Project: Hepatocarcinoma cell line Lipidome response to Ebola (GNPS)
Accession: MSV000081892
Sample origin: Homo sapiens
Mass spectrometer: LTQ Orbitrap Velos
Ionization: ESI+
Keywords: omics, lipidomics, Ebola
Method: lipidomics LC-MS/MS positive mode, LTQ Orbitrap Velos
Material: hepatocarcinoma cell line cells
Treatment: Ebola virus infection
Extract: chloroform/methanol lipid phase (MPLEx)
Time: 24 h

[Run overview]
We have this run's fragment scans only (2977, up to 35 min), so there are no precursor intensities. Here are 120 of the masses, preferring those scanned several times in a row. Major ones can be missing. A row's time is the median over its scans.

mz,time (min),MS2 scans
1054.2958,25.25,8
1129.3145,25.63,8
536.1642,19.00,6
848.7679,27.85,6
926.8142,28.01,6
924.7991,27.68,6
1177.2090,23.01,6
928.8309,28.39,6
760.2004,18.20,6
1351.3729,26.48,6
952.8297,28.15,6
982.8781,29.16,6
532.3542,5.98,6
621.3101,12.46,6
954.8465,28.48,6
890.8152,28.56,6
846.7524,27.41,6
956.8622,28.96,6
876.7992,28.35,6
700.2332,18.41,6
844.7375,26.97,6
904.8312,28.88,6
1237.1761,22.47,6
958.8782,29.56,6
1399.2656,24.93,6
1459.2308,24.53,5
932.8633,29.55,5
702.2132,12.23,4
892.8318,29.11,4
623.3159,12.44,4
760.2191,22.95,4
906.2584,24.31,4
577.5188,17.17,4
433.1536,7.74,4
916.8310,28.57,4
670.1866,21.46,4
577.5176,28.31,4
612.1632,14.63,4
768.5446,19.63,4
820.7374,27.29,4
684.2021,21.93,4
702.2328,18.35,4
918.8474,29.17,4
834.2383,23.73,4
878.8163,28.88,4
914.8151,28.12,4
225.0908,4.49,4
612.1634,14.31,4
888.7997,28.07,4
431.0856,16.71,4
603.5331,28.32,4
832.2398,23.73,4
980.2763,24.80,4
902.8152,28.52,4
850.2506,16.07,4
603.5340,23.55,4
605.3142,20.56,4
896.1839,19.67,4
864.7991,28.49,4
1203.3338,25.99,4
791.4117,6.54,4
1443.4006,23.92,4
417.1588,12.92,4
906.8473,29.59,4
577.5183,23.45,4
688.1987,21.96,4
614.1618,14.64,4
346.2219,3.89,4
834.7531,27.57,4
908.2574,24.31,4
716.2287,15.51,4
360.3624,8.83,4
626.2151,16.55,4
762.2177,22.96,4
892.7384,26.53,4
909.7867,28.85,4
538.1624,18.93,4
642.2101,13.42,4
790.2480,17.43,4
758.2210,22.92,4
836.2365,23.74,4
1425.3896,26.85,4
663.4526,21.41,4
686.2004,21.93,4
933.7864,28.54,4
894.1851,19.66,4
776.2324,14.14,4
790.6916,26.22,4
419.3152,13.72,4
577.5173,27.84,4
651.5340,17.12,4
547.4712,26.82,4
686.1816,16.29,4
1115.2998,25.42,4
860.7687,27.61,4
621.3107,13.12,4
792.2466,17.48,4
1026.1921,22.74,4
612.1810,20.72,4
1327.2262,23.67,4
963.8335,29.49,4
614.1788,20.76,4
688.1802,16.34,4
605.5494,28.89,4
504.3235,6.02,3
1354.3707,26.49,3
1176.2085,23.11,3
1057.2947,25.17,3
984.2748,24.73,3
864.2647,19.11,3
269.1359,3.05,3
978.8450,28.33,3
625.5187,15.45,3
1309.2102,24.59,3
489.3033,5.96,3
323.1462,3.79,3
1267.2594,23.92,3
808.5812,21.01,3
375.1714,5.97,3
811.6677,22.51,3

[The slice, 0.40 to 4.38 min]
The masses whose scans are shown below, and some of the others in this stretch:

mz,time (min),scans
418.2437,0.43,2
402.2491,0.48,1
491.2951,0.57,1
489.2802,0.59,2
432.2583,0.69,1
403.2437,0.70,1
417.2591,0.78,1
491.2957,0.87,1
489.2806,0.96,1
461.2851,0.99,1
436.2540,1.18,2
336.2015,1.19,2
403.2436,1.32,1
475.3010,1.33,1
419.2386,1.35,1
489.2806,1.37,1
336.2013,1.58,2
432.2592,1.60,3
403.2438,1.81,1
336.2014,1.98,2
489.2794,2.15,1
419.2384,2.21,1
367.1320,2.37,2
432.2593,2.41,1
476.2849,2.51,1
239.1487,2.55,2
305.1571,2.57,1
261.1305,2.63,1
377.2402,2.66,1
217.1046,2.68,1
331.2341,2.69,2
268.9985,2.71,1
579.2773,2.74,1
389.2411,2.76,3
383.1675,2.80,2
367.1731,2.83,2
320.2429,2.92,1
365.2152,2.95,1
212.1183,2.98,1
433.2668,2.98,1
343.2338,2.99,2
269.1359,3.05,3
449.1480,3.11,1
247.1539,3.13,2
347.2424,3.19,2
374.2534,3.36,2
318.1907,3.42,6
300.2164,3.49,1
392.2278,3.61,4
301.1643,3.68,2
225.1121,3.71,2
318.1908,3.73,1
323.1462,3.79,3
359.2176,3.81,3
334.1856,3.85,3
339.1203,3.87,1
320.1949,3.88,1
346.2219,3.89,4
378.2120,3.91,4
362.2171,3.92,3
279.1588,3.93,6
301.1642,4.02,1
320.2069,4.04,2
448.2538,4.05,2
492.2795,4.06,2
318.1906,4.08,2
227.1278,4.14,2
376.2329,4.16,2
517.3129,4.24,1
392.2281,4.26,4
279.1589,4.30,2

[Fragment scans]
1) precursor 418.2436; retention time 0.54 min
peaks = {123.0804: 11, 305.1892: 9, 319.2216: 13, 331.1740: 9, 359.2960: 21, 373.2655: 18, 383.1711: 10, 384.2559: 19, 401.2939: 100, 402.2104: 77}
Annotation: Losses from the precursor: H2S to 384.2559. By mass alone: 123.0804 C8H11O+. No formula scored well. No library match.

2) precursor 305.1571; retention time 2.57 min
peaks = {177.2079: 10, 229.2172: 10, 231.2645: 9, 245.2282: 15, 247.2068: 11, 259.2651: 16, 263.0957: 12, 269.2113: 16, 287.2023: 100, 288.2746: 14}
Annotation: Ion formula probably C12H26NaO7+. Another ion of the same compound would help confirm this. Much of the strong signal is not assigned to this ion.

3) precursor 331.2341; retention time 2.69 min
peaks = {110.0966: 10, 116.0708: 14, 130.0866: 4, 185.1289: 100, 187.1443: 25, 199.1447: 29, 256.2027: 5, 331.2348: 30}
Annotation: By mass alone: 116.0708 C5H10NO2+, 110.0966 C7H12N+. Formula candidates: C15H31N4O4+, score 0.15. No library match.

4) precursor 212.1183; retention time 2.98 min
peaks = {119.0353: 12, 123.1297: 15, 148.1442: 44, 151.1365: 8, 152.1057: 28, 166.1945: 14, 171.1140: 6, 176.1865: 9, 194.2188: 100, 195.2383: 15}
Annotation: No formula scored well. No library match.

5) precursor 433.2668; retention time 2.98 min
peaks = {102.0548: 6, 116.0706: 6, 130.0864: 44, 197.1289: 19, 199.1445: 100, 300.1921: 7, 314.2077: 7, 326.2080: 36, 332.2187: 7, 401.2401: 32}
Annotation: By mass alone: 130.0864 C6H12NO2+, 116.0706 C5H10NO2+, 102.0548 C4H8NO2+. Formula candidates: C22H38N2NaO5+, score 0.12. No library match.

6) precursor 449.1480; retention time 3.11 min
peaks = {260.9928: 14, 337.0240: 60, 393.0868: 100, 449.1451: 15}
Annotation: Losses from the precursor: C4H8 to 393.0868. Formula candidates: C19H31O8P2+, score 0.43; C24H27NaO5P+, score 0.15. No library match.

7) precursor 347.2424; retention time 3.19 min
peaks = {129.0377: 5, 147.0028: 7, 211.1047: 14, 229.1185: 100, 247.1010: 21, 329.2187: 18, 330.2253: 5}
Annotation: Ion formula C18H35O6+; adduct and structure open. A better scan would help confirm this. Much of the strong signal is not assigned to this ion.

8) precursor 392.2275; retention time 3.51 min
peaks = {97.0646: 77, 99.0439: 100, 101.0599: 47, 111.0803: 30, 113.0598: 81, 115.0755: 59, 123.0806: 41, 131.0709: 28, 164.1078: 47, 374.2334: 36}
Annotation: Ion formula probably C18H34NO8+.
Annotated peaks:
97.0646 = C6H9O+
99.0439 = C5H7O2+
101.0599 = C5H9O2+
111.0803 = C7H11O+
113.0598 = C6H9O2+
115.0755 = C6H11O2+
123.0806 = C8H11O+
131.0709 = C6H11O3+
164.1078 = C10H14NO+

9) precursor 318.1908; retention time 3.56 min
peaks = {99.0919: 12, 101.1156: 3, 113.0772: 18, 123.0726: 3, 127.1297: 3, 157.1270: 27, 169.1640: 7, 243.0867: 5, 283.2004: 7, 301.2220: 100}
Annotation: Ion formula C15H28NO6+; adduct and structure open. A better scan would help confirm this. Much of the strong signal is not assigned to this ion.

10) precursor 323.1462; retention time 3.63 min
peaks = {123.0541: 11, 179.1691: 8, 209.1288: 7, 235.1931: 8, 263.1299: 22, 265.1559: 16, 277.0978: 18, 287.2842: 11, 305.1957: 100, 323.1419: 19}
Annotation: Ion formula probably C15H24NaO6+. Another ion of the same compound would help confirm this. Much of the strong signal is not assigned to this ion.

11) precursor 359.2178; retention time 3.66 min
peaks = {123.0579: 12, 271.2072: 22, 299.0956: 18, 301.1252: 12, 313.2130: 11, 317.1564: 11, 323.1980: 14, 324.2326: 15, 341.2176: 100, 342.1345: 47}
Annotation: Losses from the precursor: 2 H2O to 323.1980, CH2O2 to 313.2130. No formula scored well. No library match.

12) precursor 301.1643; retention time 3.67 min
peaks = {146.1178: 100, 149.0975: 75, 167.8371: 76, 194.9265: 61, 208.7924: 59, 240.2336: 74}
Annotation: Ion formula probably C15H25O6+. Another ion of the same compound would help confirm this.

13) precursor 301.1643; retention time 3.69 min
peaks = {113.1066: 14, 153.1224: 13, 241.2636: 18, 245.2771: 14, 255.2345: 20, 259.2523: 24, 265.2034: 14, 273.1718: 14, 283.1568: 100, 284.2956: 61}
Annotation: Ion formula probably C15H25O6+. Another ion of the same compound would help confirm this.

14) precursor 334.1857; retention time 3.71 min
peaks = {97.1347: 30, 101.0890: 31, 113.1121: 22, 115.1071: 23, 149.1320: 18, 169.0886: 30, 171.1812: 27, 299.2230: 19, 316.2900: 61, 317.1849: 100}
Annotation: Ion formula C15H28NO7+; adduct and structure open. A better scan would help confirm this. Much of the strong signal is not assigned to this ion.

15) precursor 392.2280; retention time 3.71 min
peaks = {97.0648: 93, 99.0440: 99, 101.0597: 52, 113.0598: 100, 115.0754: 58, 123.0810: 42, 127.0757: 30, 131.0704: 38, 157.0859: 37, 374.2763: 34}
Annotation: Ion formula probably C18H34NO8+.
Annotated peaks:
97.0648 = C6H9O+
99.0440 = C5H7O2+
101.0597 = C5H9O2+
113.0598 = C6H9O2+
115.0754 = C6H11O2+
123.0810 = C8H11O+
127.0757 = C7H11O2+
131.0704 = C6H11O3+
157.0859 = C8H13O3+

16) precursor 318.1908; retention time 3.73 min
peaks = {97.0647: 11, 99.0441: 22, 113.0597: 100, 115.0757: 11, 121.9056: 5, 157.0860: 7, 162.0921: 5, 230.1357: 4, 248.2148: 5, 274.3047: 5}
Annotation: Ion formula probably C15H28NO6+.
Annotated peaks:
97.0647 = C6H9O+
99.0441 = C5H7O2+
113.0597 = C6H9O2+
115.0757 = C6H11O2+
157.0860 = C8H13O3+ (loss of C7H15NO3)
162.0921 = C10H12NO+

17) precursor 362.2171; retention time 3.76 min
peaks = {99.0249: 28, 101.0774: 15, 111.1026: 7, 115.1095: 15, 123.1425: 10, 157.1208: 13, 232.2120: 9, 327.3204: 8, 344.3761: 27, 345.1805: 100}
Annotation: Ion formula C17H32NO7+; adduct and structure open. A better scan would help confirm this.

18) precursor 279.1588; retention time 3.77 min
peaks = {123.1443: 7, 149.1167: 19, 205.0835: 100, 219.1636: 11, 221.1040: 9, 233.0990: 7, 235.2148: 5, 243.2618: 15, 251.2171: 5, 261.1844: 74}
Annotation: Ion formula probably C16H23O4+. Much of the strong signal is not assigned to this ion.

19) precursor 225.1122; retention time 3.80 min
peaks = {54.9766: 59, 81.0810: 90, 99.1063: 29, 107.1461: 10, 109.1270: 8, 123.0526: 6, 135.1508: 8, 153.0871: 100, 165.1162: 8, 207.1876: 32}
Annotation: Ion formula C12H17O4+; adduct and structure open. A better scan would help confirm this. Much of the strong signal is not assigned to this ion.

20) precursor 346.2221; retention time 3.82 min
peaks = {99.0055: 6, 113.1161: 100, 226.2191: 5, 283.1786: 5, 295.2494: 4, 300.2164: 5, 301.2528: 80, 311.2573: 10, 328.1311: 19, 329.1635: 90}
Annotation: Ion formula C17H32NO6+; adduct and structure open. A better scan would help confirm this. Much of the strong signal is not assigned to this ion.

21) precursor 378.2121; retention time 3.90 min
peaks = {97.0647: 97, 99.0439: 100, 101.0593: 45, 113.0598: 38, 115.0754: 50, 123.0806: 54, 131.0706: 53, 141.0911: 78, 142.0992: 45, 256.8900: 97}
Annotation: Ion formula probably C17H32NO8+. The call may need more than this one scan.
Annotated peaks:
97.0647 = C6H9O+
99.0439 = C5H7O2+
101.0593 = C5H9O2+
113.0598 = C6H9O2+
115.0754 = C6H11O2+
123.0806 = C8H11O+
131.0706 = C6H11O3+
141.0911 = C8H13O2+

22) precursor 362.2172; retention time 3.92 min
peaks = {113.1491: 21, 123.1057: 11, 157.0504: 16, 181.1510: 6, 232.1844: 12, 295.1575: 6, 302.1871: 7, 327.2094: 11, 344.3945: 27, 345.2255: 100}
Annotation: Ion formula C17H32NO7+; adduct and structure open. A better scan would help confirm this. Much of the strong signal is not assigned to this ion.

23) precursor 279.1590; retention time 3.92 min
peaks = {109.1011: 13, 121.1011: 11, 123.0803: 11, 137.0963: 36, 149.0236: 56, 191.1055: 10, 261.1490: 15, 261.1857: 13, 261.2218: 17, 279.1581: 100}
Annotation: Ion C16H23O4+, likely [M+H]+ of C16H22O4; structure open. Likely class: Benzene and substituted derivatives.
Annotated peaks:
109.1011 = C8H13+ (loss of C8H10O4)
121.1011 = C9H13+ (loss of C7H10O4)
123.0803 = C8H11O+ (loss of C8H12O3)
137.0963 = C9H13O+ (loss of C7H10O3)
149.0236 = C8H5O3+ (loss of C8H18O)
261.1490 = C16H21O3+ (loss of H2O)
279.1581 = precursor

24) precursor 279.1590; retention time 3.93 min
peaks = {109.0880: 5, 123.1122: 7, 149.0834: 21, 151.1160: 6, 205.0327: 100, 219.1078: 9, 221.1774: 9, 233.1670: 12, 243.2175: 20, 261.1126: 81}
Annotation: Ion formula probably C16H23O4+. A better scan would help confirm this. Much of the strong signal is not assigned to this ion.

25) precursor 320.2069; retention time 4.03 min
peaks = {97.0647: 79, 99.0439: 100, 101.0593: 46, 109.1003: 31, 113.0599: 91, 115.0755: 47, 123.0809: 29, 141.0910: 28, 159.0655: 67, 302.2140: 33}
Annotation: Ion formula probably C15H30NO6+. A better scan would help confirm this.
Annotated peaks:
97.0647 = C6H9O+
99.0439 = C5H7O2+
101.0593 = C5H9O2+
109.1003 = C8H13+
113.0599 = C6H9O2+
115.0755 = C6H11O2+
123.0809 = C8H11O+
141.0910 = C8H13O2+ (loss of C7H17NO4)
159.0655 = C7H11O4+ (loss of C8H19NO2)

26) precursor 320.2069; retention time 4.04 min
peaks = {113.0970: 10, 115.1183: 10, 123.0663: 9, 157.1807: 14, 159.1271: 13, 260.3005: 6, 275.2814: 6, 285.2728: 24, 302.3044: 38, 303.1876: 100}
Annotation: Ion formula probably C15H30NO6+. A better scan would help confirm this. Much of the strong signal is not assigned to this ion.

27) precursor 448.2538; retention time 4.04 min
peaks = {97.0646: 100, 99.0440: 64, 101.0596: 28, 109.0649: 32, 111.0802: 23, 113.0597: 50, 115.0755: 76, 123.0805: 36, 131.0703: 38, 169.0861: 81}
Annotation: Ion formula probably C21H38NO9+.
Annotated peaks:
97.0646 = C6H9O+
99.0440 = C5H7O2+
101.0596 = C5H9O2+
109.0649 = C7H9O+
111.0802 = C7H11O+
113.0597 = C6H9O2+
115.0755 = C6H11O2+
123.0805 = C8H11O+
131.0703 = C6H11O3+
169.0861 = C9H13O3+

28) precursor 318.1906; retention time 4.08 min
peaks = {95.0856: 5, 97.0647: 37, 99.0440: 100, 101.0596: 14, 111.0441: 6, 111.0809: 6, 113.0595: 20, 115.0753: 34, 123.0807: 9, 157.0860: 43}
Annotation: Ion C15H28NO6+, likely [M+NH4]+ of C15H24O6; structure open.
Annotated peaks:
95.0856 = C7H11+
97.0647 = C6H9O+
99.0440 = C5H7O2+
101.0596 = C5H9O2+
111.0441 = C6H7O2+
111.0809 = C7H11O+
113.0595 = C6H9O2+
115.0753 = C6H11O2+
123.0807 = C8H11O+ (loss of C7H17NO5)
157.0860 = C8H13O3+ (loss of C7H15NO3)
Candidates for C15H24O6 [M+NH4]+, with the chance of each:
CC=COC1C(C2COC(C)(C)O2)OC2OC(C)(C)OC21, p=0.11
not listed, p=0.89

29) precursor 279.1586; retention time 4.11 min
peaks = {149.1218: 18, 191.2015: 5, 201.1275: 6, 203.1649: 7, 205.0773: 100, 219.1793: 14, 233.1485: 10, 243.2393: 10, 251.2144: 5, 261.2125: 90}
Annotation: Ion formula C16H23O4+; adduct and structure open. A better scan would help confirm this. Much of the strong signal is not assigned to this ion.

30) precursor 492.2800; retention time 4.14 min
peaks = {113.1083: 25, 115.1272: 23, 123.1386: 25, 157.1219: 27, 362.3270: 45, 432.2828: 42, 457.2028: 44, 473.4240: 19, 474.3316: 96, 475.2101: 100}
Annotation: Ion formula C23H42NO10+; adduct and structure open. A better scan would help confirm this. Much of the strong signal is not assigned to this ion.

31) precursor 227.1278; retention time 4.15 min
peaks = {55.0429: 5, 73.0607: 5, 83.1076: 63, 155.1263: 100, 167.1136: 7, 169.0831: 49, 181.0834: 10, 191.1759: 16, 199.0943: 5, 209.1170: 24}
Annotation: Ion formula C12H19O4+; adduct and structure open. A better scan would help confirm this. Much of the strong signal is not assigned to this ion.

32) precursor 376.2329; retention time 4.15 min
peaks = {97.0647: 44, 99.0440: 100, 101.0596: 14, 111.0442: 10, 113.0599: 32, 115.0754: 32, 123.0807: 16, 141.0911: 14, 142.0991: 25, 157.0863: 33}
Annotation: Ion formula probably C18H34NO7+. A better scan would help confirm this.
Annotated peaks:
97.0647 = C6H9O+
99.0440 = C5H7O2+
101.0596 = C5H9O2+
111.0442 = C6H7O2+
113.0599 = C6H9O2+
115.0754 = C6H11O2+
123.0807 = C8H11O+
141.0911 = C8H13O2+
157.0863 = C8H13O3+

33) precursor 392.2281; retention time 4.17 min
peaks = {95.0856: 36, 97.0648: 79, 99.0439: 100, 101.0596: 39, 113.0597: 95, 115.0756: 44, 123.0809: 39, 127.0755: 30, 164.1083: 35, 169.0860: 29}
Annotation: Ion formula probably C18H34NO8+.
Annotated peaks:
95.0856 = C7H11+
97.0648 = C6H9O+
99.0439 = C5H7O2+
101.0596 = C5H9O2+
113.0597 = C6H9O2+
115.0756 = C6H11O2+
123.0809 = C8H11O+
127.0755 = C7H11O2+
169.0860 = C9H13O3+

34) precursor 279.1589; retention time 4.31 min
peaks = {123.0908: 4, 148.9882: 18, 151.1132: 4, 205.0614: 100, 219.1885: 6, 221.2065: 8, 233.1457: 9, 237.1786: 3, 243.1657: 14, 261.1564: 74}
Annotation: Ion formula C16H23O4+; adduct and structure open. A better scan would help confirm this. Much of the strong signal is not assigned to this ion.

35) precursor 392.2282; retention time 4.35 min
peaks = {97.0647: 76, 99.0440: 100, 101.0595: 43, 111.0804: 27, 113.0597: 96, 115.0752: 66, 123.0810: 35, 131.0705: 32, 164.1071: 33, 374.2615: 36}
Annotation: By mass alone: 164.1071 C10H14NO+, 131.0705 C6H11O3+, 123.0810 C8H11O+, 115.0752 C6H11O2+, 113.0597 C6H9O2+, 111.0804 C7H11O+, 101.0595 C5H9O2+, 99.0440 C5H7O2+, 97.0647 C6H9O+. Formula candidates: C18H34NO8+, score 0.37. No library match.

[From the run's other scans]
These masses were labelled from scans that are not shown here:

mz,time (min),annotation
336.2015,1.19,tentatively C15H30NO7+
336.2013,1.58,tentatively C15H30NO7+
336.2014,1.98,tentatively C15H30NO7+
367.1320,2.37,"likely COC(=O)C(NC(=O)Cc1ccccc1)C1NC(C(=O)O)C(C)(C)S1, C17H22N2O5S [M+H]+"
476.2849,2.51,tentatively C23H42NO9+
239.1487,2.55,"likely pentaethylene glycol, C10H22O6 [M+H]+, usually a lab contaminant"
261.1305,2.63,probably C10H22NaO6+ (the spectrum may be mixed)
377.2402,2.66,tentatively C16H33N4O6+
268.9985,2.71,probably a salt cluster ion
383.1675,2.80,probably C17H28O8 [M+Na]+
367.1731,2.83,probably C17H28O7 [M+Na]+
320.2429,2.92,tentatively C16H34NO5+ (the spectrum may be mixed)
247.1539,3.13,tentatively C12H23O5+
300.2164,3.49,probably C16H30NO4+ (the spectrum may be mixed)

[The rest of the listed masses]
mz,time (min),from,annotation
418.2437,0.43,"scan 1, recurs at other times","unknown (perhaps background, or a peak's tail)"
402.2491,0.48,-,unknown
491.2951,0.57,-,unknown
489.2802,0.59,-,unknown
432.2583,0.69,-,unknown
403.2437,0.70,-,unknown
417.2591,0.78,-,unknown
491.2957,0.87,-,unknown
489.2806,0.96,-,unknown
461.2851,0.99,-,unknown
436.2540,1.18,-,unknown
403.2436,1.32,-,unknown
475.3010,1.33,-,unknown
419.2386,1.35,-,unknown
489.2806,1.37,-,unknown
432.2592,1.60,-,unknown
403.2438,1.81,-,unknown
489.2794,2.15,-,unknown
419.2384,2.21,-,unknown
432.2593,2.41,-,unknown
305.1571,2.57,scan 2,tentatively C12H26NaO7+ (the spectrum may be mixed)
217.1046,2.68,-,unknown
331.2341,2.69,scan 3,unknown
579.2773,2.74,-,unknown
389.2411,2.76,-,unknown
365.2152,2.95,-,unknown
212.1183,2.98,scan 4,unknown
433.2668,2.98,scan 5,unknown
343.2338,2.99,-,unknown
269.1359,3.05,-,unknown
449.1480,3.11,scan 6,unknown
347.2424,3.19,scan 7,probably C18H35O6+ (the spectrum may be mixed)
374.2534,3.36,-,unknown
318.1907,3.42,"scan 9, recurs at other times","probably C15H28NO6+ (the spectrum may be mixed) (perhaps background, or a peak's tail)"
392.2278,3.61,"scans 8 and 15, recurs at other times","tentatively C18H34NO8+ (perhaps background, or a peak's tail)"
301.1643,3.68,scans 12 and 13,tentatively C15H25O6+
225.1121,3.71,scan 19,probably C12H17O4+ (the spectrum may be mixed)
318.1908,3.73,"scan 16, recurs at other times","tentatively C15H28NO6+ (perhaps background, or a peak's tail)"
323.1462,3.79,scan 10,tentatively C15H24NaO6+ (the spectrum may be mixed)
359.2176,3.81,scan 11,unknown
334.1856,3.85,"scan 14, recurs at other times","probably C15H28NO7+ (the spectrum may be mixed) (perhaps background, or a peak's tail)"
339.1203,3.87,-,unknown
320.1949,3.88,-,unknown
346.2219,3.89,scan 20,probably C17H32NO6+ (the spectrum may be mixed)
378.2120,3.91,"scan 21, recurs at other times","tentatively C17H32NO8+ (perhaps background, or a peak's tail)"
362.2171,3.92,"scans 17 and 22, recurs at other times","probably C17H32NO7+ (perhaps background, or a peak's tail)"
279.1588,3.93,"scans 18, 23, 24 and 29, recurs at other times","probably C16H22O4 [M+H]+ (perhaps background, or a peak's tail)"
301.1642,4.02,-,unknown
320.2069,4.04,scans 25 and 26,tentatively C15H30NO6+
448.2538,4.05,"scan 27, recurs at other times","tentatively C21H38NO9+ (perhaps background, or a peak's tail)"
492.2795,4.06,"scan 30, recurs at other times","probably C23H42NO10+ (the spectrum may be mixed) (perhaps background, or a peak's tail)"
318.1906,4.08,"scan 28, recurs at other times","probably C15H24O6 [M+NH4]+ (perhaps background, or a peak's tail)"
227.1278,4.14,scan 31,probably C12H19O4+ (the spectrum may be mixed)
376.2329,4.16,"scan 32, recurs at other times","tentatively C18H34NO7+ (perhaps background, or a peak's tail)"
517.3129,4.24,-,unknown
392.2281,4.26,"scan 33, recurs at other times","tentatively C18H34NO8+ (perhaps background, or a peak's tail)"
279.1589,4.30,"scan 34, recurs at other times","probably C16H23O4+ (the spectrum may be mixed) (perhaps background, or a peak's tail)"